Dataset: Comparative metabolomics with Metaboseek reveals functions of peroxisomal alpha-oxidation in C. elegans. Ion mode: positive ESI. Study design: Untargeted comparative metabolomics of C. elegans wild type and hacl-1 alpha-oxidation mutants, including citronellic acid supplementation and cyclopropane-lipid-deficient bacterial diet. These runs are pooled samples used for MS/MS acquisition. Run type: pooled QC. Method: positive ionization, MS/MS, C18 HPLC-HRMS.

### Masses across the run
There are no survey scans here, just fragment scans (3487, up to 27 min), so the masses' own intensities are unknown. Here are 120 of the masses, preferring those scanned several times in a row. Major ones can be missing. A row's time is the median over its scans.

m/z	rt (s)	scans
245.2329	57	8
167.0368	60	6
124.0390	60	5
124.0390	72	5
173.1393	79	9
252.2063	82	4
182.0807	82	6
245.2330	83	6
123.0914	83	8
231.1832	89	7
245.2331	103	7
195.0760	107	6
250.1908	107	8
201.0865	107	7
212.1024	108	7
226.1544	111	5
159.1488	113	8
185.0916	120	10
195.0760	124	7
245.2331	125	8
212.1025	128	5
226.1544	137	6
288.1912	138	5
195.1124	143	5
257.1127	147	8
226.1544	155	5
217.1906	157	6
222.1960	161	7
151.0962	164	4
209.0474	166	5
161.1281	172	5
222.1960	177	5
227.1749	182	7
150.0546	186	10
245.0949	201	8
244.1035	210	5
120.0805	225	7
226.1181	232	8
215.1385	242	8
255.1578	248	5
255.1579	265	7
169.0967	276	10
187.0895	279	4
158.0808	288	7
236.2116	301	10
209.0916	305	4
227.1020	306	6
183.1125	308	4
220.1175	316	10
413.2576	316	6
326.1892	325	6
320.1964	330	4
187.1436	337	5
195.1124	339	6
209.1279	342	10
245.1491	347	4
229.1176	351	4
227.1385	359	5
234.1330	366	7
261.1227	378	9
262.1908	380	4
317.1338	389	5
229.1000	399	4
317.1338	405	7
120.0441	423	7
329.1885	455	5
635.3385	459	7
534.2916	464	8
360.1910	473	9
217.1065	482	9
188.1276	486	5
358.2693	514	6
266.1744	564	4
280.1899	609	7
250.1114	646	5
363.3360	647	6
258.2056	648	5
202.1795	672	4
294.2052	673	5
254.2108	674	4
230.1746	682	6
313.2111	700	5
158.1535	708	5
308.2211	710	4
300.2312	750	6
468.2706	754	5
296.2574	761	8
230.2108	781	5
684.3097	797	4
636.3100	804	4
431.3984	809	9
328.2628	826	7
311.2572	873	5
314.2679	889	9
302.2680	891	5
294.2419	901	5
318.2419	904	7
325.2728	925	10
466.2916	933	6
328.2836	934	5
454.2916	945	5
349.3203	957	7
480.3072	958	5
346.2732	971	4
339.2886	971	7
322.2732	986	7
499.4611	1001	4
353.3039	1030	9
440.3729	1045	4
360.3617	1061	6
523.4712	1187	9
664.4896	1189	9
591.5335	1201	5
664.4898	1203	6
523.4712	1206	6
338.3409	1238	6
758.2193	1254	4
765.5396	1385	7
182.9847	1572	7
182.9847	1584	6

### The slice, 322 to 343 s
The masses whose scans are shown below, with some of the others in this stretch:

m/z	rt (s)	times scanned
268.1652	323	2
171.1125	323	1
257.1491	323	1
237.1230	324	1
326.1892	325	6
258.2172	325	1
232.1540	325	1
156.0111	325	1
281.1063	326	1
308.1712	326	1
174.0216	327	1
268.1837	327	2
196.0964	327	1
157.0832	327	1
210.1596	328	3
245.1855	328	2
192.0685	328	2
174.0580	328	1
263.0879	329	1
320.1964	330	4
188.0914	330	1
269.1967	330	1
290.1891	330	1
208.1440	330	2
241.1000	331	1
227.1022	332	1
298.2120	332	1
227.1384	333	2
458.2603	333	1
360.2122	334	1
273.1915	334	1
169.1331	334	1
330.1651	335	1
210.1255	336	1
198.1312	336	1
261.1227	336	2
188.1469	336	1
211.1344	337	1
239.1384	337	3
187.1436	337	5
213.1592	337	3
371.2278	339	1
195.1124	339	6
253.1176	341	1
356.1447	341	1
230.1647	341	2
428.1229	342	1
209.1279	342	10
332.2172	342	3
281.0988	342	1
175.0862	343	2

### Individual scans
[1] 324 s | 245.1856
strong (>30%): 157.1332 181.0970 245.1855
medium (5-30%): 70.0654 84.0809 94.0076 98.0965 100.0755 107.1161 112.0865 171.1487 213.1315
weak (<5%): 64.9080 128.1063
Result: Best ion formula, uncertain: C12H25N2O3+. (p = 0.65).
Fragment ions: 70.0654: C4H8N+ | 84.0809: C5H10N+ | 98.0965: C6H12N+ | 100.0755: C5H10NO+ | 128.1063: C7H14NO+ | 157.1332: C8H17N2O+ loss of C4H8O2 | 171.1487: C9H19N2O+ loss of C3H6O2 | 245.1855: C12H25N2O3+ (precursor)

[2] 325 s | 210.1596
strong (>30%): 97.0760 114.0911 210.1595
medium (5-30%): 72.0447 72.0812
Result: Ion C11H20N3O+, likely [M+H]+ of C11H19N3O; structure open. A better scan would help confirm this. (p = 0.74).
Fragment ions: 72.0447: C3H6NO+ | 72.0812: C4H10N+ | 97.0760: C5H9N2+ | 114.0911: C6H12NO+ loss of C5H8N2 | 210.1595: C11H20N3O+ (precursor)

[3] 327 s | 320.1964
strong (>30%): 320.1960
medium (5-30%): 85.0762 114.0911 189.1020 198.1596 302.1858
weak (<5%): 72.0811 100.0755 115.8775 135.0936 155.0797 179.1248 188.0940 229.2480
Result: Best ion formula, uncertain: C17H26N3O3+. (p = 0.83).
Fragment ions: 72.0811: C4H10N+ | 85.0762: C4H9N2+ | 100.0755: C5H10NO+ | 114.0911: C6H12NO+ | 188.0940: C11H12N2O+• | 189.1020: C11H13N2O+ | 198.1596: C10H20N3O+ | 302.1858: C17H24N3O2+ loss of H2O | 320.1960: C17H26N3O3+ (precursor)

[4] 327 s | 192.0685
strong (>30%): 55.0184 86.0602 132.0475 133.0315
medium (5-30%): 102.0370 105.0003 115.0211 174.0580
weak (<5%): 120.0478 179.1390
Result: [M+H]+ of C7H13NO3S, probably 3-(2-acetamidoethylsulfanyl)propanoic acid, CC(=O)NCCSCCC(=O)O. (p = 0.72). Likely class: Carboxylic acids and derivatives.
Structure candidates for C7H13NO3S [M+H]+, most likely first: 3-(2-acetamidoethylsulfanyl)propanoic acid, CC(=O)NCCSCCC(=O)O 0.72 | none of these 0.28
Fragment ions: 55.0184: C3H3O+ | 86.0602: C4H8NO+ (*CCNC(C)=O) | 102.0370: C4H8NS+ loss of C3H6O3 | 105.0003: C3H5O2S+ loss of C4H9NO | 115.0211: C5H7OS+ loss of C2H7NO2 | 120.0478: C4H10NOS+ (*SCCNC(C)=O) | 132.0475: C5H10NOS+ (*CSCCNC(C)=O) | 133.0315: C5H9O2S+ (*CCSCCC(=O)O) | 174.0580: C7H12NO2S+ loss of H2O

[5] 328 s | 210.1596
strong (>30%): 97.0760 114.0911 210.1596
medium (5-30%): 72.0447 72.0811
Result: The ion is C11H20N3O+. (p = 0.94).
Fragment ions: 72.0447: C3H6NO+ | 72.0811: C4H10N+ | 97.0760: C5H9N2+ | 114.0911: C6H12NO+ loss of C5H8N2 | 210.1596: C11H20N3O+ (precursor)

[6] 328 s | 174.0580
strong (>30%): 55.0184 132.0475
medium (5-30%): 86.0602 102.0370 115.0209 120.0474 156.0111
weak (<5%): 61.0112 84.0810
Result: Comes out with scan 4, and together they fit one molecule, C7H13NO3S, as [M+H]+ there and [M+H-H2O]+ here. So this ion is probably C7H12NO2S+.
Structure candidates for C7H11NO2S [M+H]+, most likely first: S-(2-acetamidoethyl) prop-2-enethioate, C=CC(=O)SCCNC(C)=O 0.23 | none of these 0.77
Fragment ions: 55.0184: C3H3O+ | 61.0112: C2H5S+ | 84.0810: C5H10N+ loss of C2H2O2S | 86.0602: C4H8NO+ loss of C3H4OS | 102.0370: C4H8NS+ loss of C3H4O2 | 115.0209: C5H7OS+ loss of C2H5NO | 120.0474: C4H10NOS+ loss of C3H2O | 132.0475: C5H10NOS+ loss of C2H2O

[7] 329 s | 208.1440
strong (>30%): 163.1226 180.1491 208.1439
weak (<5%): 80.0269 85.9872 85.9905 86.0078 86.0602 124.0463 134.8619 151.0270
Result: The ion is C11H18N3O+. (p = 0.99).
Fragment ions: 86.0602: C4H8NO+ | 163.1226: C10H15N2+ loss of CH3NO | 180.1491: C10H18N3+ loss of CO | 208.1439: C11H18N3O+ (precursor)

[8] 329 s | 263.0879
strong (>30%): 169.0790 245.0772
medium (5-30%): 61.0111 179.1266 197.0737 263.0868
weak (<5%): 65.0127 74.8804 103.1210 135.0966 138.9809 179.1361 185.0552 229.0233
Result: Losses from the precursor: H2O to 245.0772. Candidate ion formulas, none certain: C10H19N2O2S2+ 0.47.

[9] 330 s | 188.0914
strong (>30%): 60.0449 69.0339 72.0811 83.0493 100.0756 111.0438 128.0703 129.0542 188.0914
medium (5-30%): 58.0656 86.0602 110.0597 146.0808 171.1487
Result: The ion is C8H14NO4+. (p = 0.99).
Fragment ions: 58.0656: C3H8N+ | 60.0449: C2H6NO+ | 69.0339: C4H5O+ | 72.0811: C4H10N+ | 83.0493: C5H7O+ | 86.0602: C4H8NO+ | 100.0756: C5H10NO+ loss of C3H4O3 | 110.0597: C6H8NO+ loss of C2H6O3 | 111.0438: C6H7O2+ loss of C2H7NO2 | 128.0703: C6H10NO2+ loss of C2H4O2 | 129.0542: C6H9O3+ loss of C2H5NO | 146.0808: C6H12NO3+ loss of C2H2O | 188.0914: C8H14NO4+ (precursor)

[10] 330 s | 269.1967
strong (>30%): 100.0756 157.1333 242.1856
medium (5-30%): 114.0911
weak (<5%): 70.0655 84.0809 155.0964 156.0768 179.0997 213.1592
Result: Losses from the precursor: HCN to 242.1856. Candidate ion formulas, none certain: C13H25N4O2+ 0.72. Top candidate: [M+H]+ of C13H24N4O2. Assuming C13H25N4O2+: assigned ions: 242.1856 C12H24N3O2+, 157.1333 C8H17N2O+, 114.0911 C6H12NO+, 100.0756 C5H10NO+.

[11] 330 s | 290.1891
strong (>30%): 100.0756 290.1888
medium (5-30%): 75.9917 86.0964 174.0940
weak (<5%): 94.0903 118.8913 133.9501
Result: Candidate ion formulas, none certain: C13H28N3O2S+ 0.53. Top candidate: [M+H]+ of C13H27N3O2S. Assuming C13H28N3O2S+: assigned product ions: 174.0940 C8H16NOS+, 100.0756 C5H10NO+, 86.0964 C5H12N+.

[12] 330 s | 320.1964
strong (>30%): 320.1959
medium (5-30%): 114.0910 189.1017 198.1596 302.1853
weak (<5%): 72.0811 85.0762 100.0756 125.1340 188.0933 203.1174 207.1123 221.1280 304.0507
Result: Best ion formula, uncertain: C17H26N3O3+. (p = 0.83).
Fragment ions: 72.0811: C4H10N+ | 85.0762: C4H9N2+ | 100.0756: C5H10NO+ | 114.0910: C6H12NO+ | 188.0933: C11H12N2O+• | 189.1017: C11H13N2O+ | 198.1596: C10H20N3O+ | 203.1174: C12H15N2O+ | 207.1123: C11H15N2O2+ | 221.1280: C12H17N2O2+ loss of C5H9NO | 302.1853: C17H24N3O2+ loss of H2O | 320.1959: C17H26N3O3+ (precursor)

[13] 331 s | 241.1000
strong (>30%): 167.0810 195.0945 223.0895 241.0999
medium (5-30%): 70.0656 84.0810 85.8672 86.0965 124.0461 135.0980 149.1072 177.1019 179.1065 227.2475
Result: Best ion formula, uncertain: C11H17N2O2S+. (p = 0.79).
Fragment ions: 70.0656: C4H8N+ | 84.0810: C5H10N+ | 86.0965: C5H12N+ | 149.1072: C9H13N2+ loss of C2H4O2S | 167.0810: C8H11N2O2+ loss of C3H6S | 177.1019: C10H13N2O+ loss of CH4OS | 179.1065: C11H15O2+ loss of H2N2S | 195.0945: C10H15N2S+ loss of CH2O2 | 223.0895: C11H15N2OS+ loss of H2O | 241.0999: C11H17N2O2S+ (precursor)

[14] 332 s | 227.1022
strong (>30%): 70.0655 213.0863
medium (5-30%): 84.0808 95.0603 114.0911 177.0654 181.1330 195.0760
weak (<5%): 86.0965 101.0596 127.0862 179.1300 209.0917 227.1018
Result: Ion C10H15N2O4+, likely [M+H]+ of C10H14N2O4; structure open. (p = 0.72).
Fragment ions: 70.0655: C4H8N+ | 84.0808: C5H10N+ | 86.0965: C5H12N+ | 95.0603: C5H7N2+ | 101.0596: C5H9O2+ | 114.0911: C6H12NO+ | 177.0654: C9H9N2O2+ | 195.0760: C9H11N2O3+ loss of CH4O | 209.0917: C10H13N2O3+ loss of H2O | 213.0863: C9H13N2O4+ loss of CH2 | 227.1018: C10H15N2O4+ (precursor)

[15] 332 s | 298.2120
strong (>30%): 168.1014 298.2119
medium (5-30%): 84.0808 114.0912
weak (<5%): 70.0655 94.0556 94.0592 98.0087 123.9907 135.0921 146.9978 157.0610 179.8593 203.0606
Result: Best ion formula, uncertain: C15H28N3O3+. (p = 0.61).
Fragment ions: 70.0655: C4H8N+ | 84.0808: C5H10N+ | 114.0912: C6H12NO+ | 135.0921: C8H11N2+ | 157.0610: C6H9N2O3+ | 168.1014: C9H14NO2+ | 298.2119: C15H28N3O3+ (precursor)

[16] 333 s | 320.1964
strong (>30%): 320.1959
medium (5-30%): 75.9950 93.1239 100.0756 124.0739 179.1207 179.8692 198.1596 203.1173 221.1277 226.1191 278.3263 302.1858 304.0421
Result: Best ion formula, uncertain: C17H26N3O3+. A better scan would help confirm this. (p = 0.81).
Fragment ions: 100.0756: C5H10NO+ | 198.1596: C10H20N3O+ | 203.1173: C12H15N2O+ | 221.1277: C12H17N2O2+ loss of C5H9NO | 226.1191: C10H16N3O3+ loss of C7H10 | 302.1858: C17H24N3O2+ loss of H2O | 320.1959: C17H26N3O3+ (precursor)

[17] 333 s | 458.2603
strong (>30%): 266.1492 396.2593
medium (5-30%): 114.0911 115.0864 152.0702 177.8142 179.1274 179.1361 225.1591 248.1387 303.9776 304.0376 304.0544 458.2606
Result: Small ions: 152.0702 C8H10NO2+, 115.0864 C5H11N2O+, 114.0911 C6H12NO+.

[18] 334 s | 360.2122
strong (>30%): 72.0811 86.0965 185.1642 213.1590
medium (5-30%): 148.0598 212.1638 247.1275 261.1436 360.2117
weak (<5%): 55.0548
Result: Ion C16H30N3O6+, likely [M+H]+ of C16H29N3O6; structure open. (p = 0.96). Likely class: Polypeptides.
Structure candidates for C16H29N3O6 [M+H]+, most likely first: Ile-Val-Glu, CCC(C)C(N)C(=O)NC(C(=O)NC(CCC(=O)O)C(=O)O)C(C)C 0.48 | Leu-Val-Glu, CC(C)CC(N)C(=O)NC(C(=O)NC(CCC(=O)O)C(=O)O)C(C)C 0.06 | Val-Ile-Glu, CCC(C)C(NC(=O)C(N)C(C)C)C(=O)NC(CCC(=O)O)C(=O)O 0.04 | none of these 0.42
Fragment ions: 72.0811: C4H10N+ | 86.0965: C5H12N+ | 148.0598: C5H10NO4+ | 185.1642: C10H21N2O+ | 212.1638: C12H22NO2+ | 213.1590: C11H21N2O2+ | 247.1275: C10H19N2O5+ | 261.1436: C11H21N2O5+ loss of C5H9NO | 360.2117: C16H30N3O6+ (precursor)

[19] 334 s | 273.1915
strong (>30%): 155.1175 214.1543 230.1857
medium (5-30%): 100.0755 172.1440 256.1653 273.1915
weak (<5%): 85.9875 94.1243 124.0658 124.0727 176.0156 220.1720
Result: Best ion formula, uncertain: C12H25N4O3+. (p = 0.79).
Fragment ions: 85.9875: C2NO3+ | 100.0755: C5H10NO+ | 155.1175: C8H15N2O+ | 172.1440: C8H18N3O+ | 214.1543: C10H20N3O2+ loss of C2H5NO | 230.1857: C11H24N3O2+ loss of HNCO | 256.1653: C12H22N3O3+ loss of NH3 | 273.1915: C12H25N4O3+ (precursor)

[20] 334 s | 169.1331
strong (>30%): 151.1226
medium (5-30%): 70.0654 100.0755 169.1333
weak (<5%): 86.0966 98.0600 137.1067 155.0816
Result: The ion is C9H17N2O+. (p = 1.00). Likely class: Azoles.
Fragment ions: 70.0654: C4H8N+ loss of C5H9NO | 100.0755: C5H10NO+ loss of C4H7N | 137.1067: C8H13N2+ loss of CH4O | 151.1226: C9H15N2+ loss of H2O | 169.1333: C9H17N2O+ (precursor)

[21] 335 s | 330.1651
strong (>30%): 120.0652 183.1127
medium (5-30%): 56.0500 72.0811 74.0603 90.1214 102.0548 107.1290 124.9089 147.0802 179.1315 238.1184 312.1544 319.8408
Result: The ion is C14H24N3O6+. (p = 1.00).
Fragment ions: 56.0500: C3H6N+ | 72.0811: C4H10N+ | 74.0603: C3H8NO+ | 102.0548: C4H8NO2+ | 120.0652: C4H10NO3+ | 147.0802: C10H11O+ | 183.1127: C9H15N2O2+ | 238.1184: C11H16N3O3+ loss of C3H8O3 | 312.1544: C14H22N3O5+ loss of H2O

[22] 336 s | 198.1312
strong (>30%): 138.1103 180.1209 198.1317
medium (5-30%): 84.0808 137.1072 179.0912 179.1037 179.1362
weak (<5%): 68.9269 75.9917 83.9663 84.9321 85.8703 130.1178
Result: Best ion formula, uncertain: C10H17N2O2+. What was isolated is the M+1 isotope of that ion.

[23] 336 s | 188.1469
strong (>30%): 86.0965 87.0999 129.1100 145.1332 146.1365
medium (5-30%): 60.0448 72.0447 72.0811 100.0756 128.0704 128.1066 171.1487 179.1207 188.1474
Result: The ion is C9H19N2O2+. What was isolated is the M+1 isotope of that ion.

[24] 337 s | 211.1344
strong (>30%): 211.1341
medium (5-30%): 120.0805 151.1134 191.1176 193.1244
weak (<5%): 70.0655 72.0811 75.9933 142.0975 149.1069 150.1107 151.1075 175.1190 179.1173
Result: The ion is C11H17N2O2+. What was isolated is the M+2 isotope of that ion.

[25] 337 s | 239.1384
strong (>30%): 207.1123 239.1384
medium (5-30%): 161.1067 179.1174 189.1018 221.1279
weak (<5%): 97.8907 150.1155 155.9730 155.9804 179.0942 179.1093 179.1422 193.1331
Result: Ion C12H19N2O3+, likely [M+H]+ of C12H18N2O3; structure open. (p = 0.88).
Fragment ions: 161.1067: C10H13N2+ loss of C2H6O3 | 179.1174: C10H15N2O+ loss of C2H4O2 | 189.1018: C11H13N2O+ | 193.1331: C11H17N2O+ loss of CH2O2 | 207.1123: C11H15N2O2+ loss of CH4O | 221.1279: C12H17N2O2+ loss of H2O | 239.1384: C12H19N2O3+ (precursor)

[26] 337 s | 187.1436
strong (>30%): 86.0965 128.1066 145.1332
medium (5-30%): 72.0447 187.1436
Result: C9H18N2O2, seen as [M+H]+. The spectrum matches N-(5-acetamidopentyl)acetamide, C(C)(=O)NCCCCCNC(C)=O (MSI level 2). Compound class: Organic acids and derivatives > Carboxylic acids and derivatives.
Fragment ions: 72.0447: C3H6NO+ | 86.0965: C5H12N+ | 128.1066: C7H14NO+ (*CCCCCNC(C)=O) | 145.1332: C7H17N2O+ loss of C2H2O | 187.1436: C9H19N2O2+ (precursor)

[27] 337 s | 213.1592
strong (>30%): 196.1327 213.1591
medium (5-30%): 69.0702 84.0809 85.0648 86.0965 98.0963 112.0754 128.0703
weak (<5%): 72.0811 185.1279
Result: The ion is C11H21N2O2+. (p = 0.99).
Fragment ions: 69.0702: C5H9+ | 72.0811: C4H10N+ | 84.0809: C5H10N+ | 85.0648: C5H9O+ | 86.0965: C5H12N+ | 98.0963: C6H12N+ | 112.0754: C6H10NO+ | 128.0703: C6H10NO2+ loss of C5H11N | 196.1327: C11H18NO2+ loss of NH3 | 213.1591: C11H21N2O2+ (precursor)

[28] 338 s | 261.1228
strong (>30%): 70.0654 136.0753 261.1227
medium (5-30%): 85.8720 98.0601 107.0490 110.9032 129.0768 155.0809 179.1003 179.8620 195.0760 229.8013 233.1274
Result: Tentative: cyclo(tyrosyl-prolyl) (C14H16N2O3, [M+H]+), O=C1C(Cc2ccc(O)cc2)N=C(O)C2CCCN12, or a close isomer. Compound class: Carboxylic acids and derivatives.
Fragment ions: 70.0654: C4H8N+ | 98.0601: C5H8NO+ | 107.0490: C7H7O+ | 136.0753: C8H10NO+ | 155.0809: C7H11N2O2+ | 233.1274: C13H17N2O2+ loss of CO | 261.1227: C14H17N2O3+ (precursor)

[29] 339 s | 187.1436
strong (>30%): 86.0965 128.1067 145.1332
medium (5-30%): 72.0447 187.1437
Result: Level 2: N-(5-acetamidopentyl)acetamide | C9H18N2O2 | [M+H]+ | CC(=O)NCCCCCNC(C)=O. (Carboxylic acids and derivatives).
Fragment ions: 72.0447: C3H6NO+ | 86.0965: C5H12N+ | 128.1067: C7H14NO+ (*CCCCCNC(C)=O) | 145.1332: C7H17N2O+ loss of C2H2O | 187.1437: C9H19N2O2+ (precursor)

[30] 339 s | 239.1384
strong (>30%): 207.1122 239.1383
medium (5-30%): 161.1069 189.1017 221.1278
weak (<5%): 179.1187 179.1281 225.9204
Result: Ion C12H19N2O3+, likely [M+H]+ of C12H18N2O3; structure open. (p = 0.90).
Fragment ions: 161.1069: C10H13N2+ loss of C2H6O3 | 189.1017: C11H13N2O+ | 207.1122: C11H15N2O2+ loss of CH4O | 221.1278: C12H17N2O2+ loss of H2O | 239.1383: C12H19N2O3+ (precursor)

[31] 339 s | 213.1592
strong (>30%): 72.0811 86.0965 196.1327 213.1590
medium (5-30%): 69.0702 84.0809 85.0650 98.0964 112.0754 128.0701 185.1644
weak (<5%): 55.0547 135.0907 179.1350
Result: The ion is C11H21N2O2+. (p = 0.99).
Fragment ions: 55.0547: C4H7+ | 69.0702: C5H9+ | 72.0811: C4H10N+ | 84.0809: C5H10N+ | 85.0650: C5H9O+ | 86.0965: C5H12N+ | 98.0964: C6H12N+ | 112.0754: C6H10NO+ | 128.0701: C6H10NO2+ loss of C5H11N | 135.0907: C8H11N2+ | 185.1644: C10H21N2O+ loss of CO | 196.1327: C11H18NO2+ loss of NH3 | 213.1590: C11H21N2O2+ (precursor)

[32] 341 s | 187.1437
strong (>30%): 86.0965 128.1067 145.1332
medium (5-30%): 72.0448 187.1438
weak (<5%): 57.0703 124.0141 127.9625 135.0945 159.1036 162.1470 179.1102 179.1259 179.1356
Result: N-(5-acetamidopentyl)acetamide, CC(=O)NCCCCCNC(C)=O; C9H18N2O2, [M+H]+. No standard was run. (p = 0.98). Likely class: Carboxylic acids and derivatives.
Structure candidates for C9H18N2O2 [M+H]+, most likely first: N-(5-acetamidopentyl)acetamide, CC(=O)NCCCCCNC(C)=O 0.98 | none of these 0.02
Fragment ions: 72.0448: C3H6NO+ | 86.0965: C5H12N+ | 128.1067: C7H14NO+ (*CCCCCNC(C)=O) | 145.1332: C7H17N2O+ loss of C2H2O | 187.1438: C9H19N2O2+ (precursor)

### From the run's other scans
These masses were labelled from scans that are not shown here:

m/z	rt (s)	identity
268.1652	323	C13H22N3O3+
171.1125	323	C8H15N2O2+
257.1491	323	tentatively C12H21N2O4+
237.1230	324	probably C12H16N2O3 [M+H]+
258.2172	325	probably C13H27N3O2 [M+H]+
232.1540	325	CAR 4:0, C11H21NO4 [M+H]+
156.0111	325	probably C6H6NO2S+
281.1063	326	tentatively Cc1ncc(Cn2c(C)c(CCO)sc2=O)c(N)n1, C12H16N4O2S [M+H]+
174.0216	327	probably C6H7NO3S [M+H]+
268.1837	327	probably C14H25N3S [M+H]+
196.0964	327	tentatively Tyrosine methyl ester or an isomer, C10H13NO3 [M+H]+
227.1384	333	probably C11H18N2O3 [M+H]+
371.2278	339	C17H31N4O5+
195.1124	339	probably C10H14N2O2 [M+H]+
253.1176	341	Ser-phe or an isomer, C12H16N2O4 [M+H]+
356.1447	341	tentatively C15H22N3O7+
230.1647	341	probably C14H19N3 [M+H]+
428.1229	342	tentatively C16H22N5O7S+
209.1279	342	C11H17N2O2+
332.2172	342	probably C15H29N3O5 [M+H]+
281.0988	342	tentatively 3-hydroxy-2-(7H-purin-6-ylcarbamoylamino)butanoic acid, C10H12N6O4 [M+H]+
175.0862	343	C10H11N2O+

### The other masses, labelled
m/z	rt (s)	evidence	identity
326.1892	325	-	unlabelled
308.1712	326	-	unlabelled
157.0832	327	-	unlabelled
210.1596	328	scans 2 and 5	probably C11H19N3O [M+H]+
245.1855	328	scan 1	tentatively C12H25N2O3+
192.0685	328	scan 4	likely 3-(2-acetamidoethylsulfanyl)propanoic acid, C7H13NO3S [M+H]+
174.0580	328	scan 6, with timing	probably [M+H-H2O]+ of the molecule that gives 192.0685 (likely 3-(2-acetamidoethylsulfanyl)propanoic acid)
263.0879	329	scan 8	unlabelled
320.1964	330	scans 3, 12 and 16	tentatively C17H26N3O3+
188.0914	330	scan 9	C8H14NO4+
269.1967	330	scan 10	unlabelled
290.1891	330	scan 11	unlabelled
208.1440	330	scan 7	C11H18N3O+
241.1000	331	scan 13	tentatively C11H17N2O2S+
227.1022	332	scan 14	probably C10H14N2O4 [M+H]+
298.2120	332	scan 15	tentatively C15H28N3O3+
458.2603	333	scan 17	unlabelled
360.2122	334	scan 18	probably C16H29N3O6 [M+H]+
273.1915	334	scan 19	tentatively C12H25N4O3+
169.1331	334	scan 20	C9H17N2O+
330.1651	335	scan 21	C14H24N3O6+
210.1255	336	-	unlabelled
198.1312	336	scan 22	perhaps an isotope peak of C10H17N2O2+
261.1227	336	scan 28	tentatively cyclo(tyrosyl-prolyl) or an isomer, C14H16N2O3 [M+H]+
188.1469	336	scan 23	perhaps an isotope peak of C9H19N2O2+
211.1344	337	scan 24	perhaps an isotope peak of C11H17N2O2+
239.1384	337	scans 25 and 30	probably C12H18N2O3 [M+H]+
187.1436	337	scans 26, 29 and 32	putatively N-(5-acetamidopentyl)acetamide, C9H18N2O2 [M+H]+
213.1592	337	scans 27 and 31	C11H21N2O2+

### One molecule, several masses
- At 328 s, 2 masses probably come from one molecule, likely 3-(2-acetamidoethylsulfanyl)propanoic acid (C7H13NO3S): 192.0685 [M+H]+ and 174.0580 [M+H-H2O]+.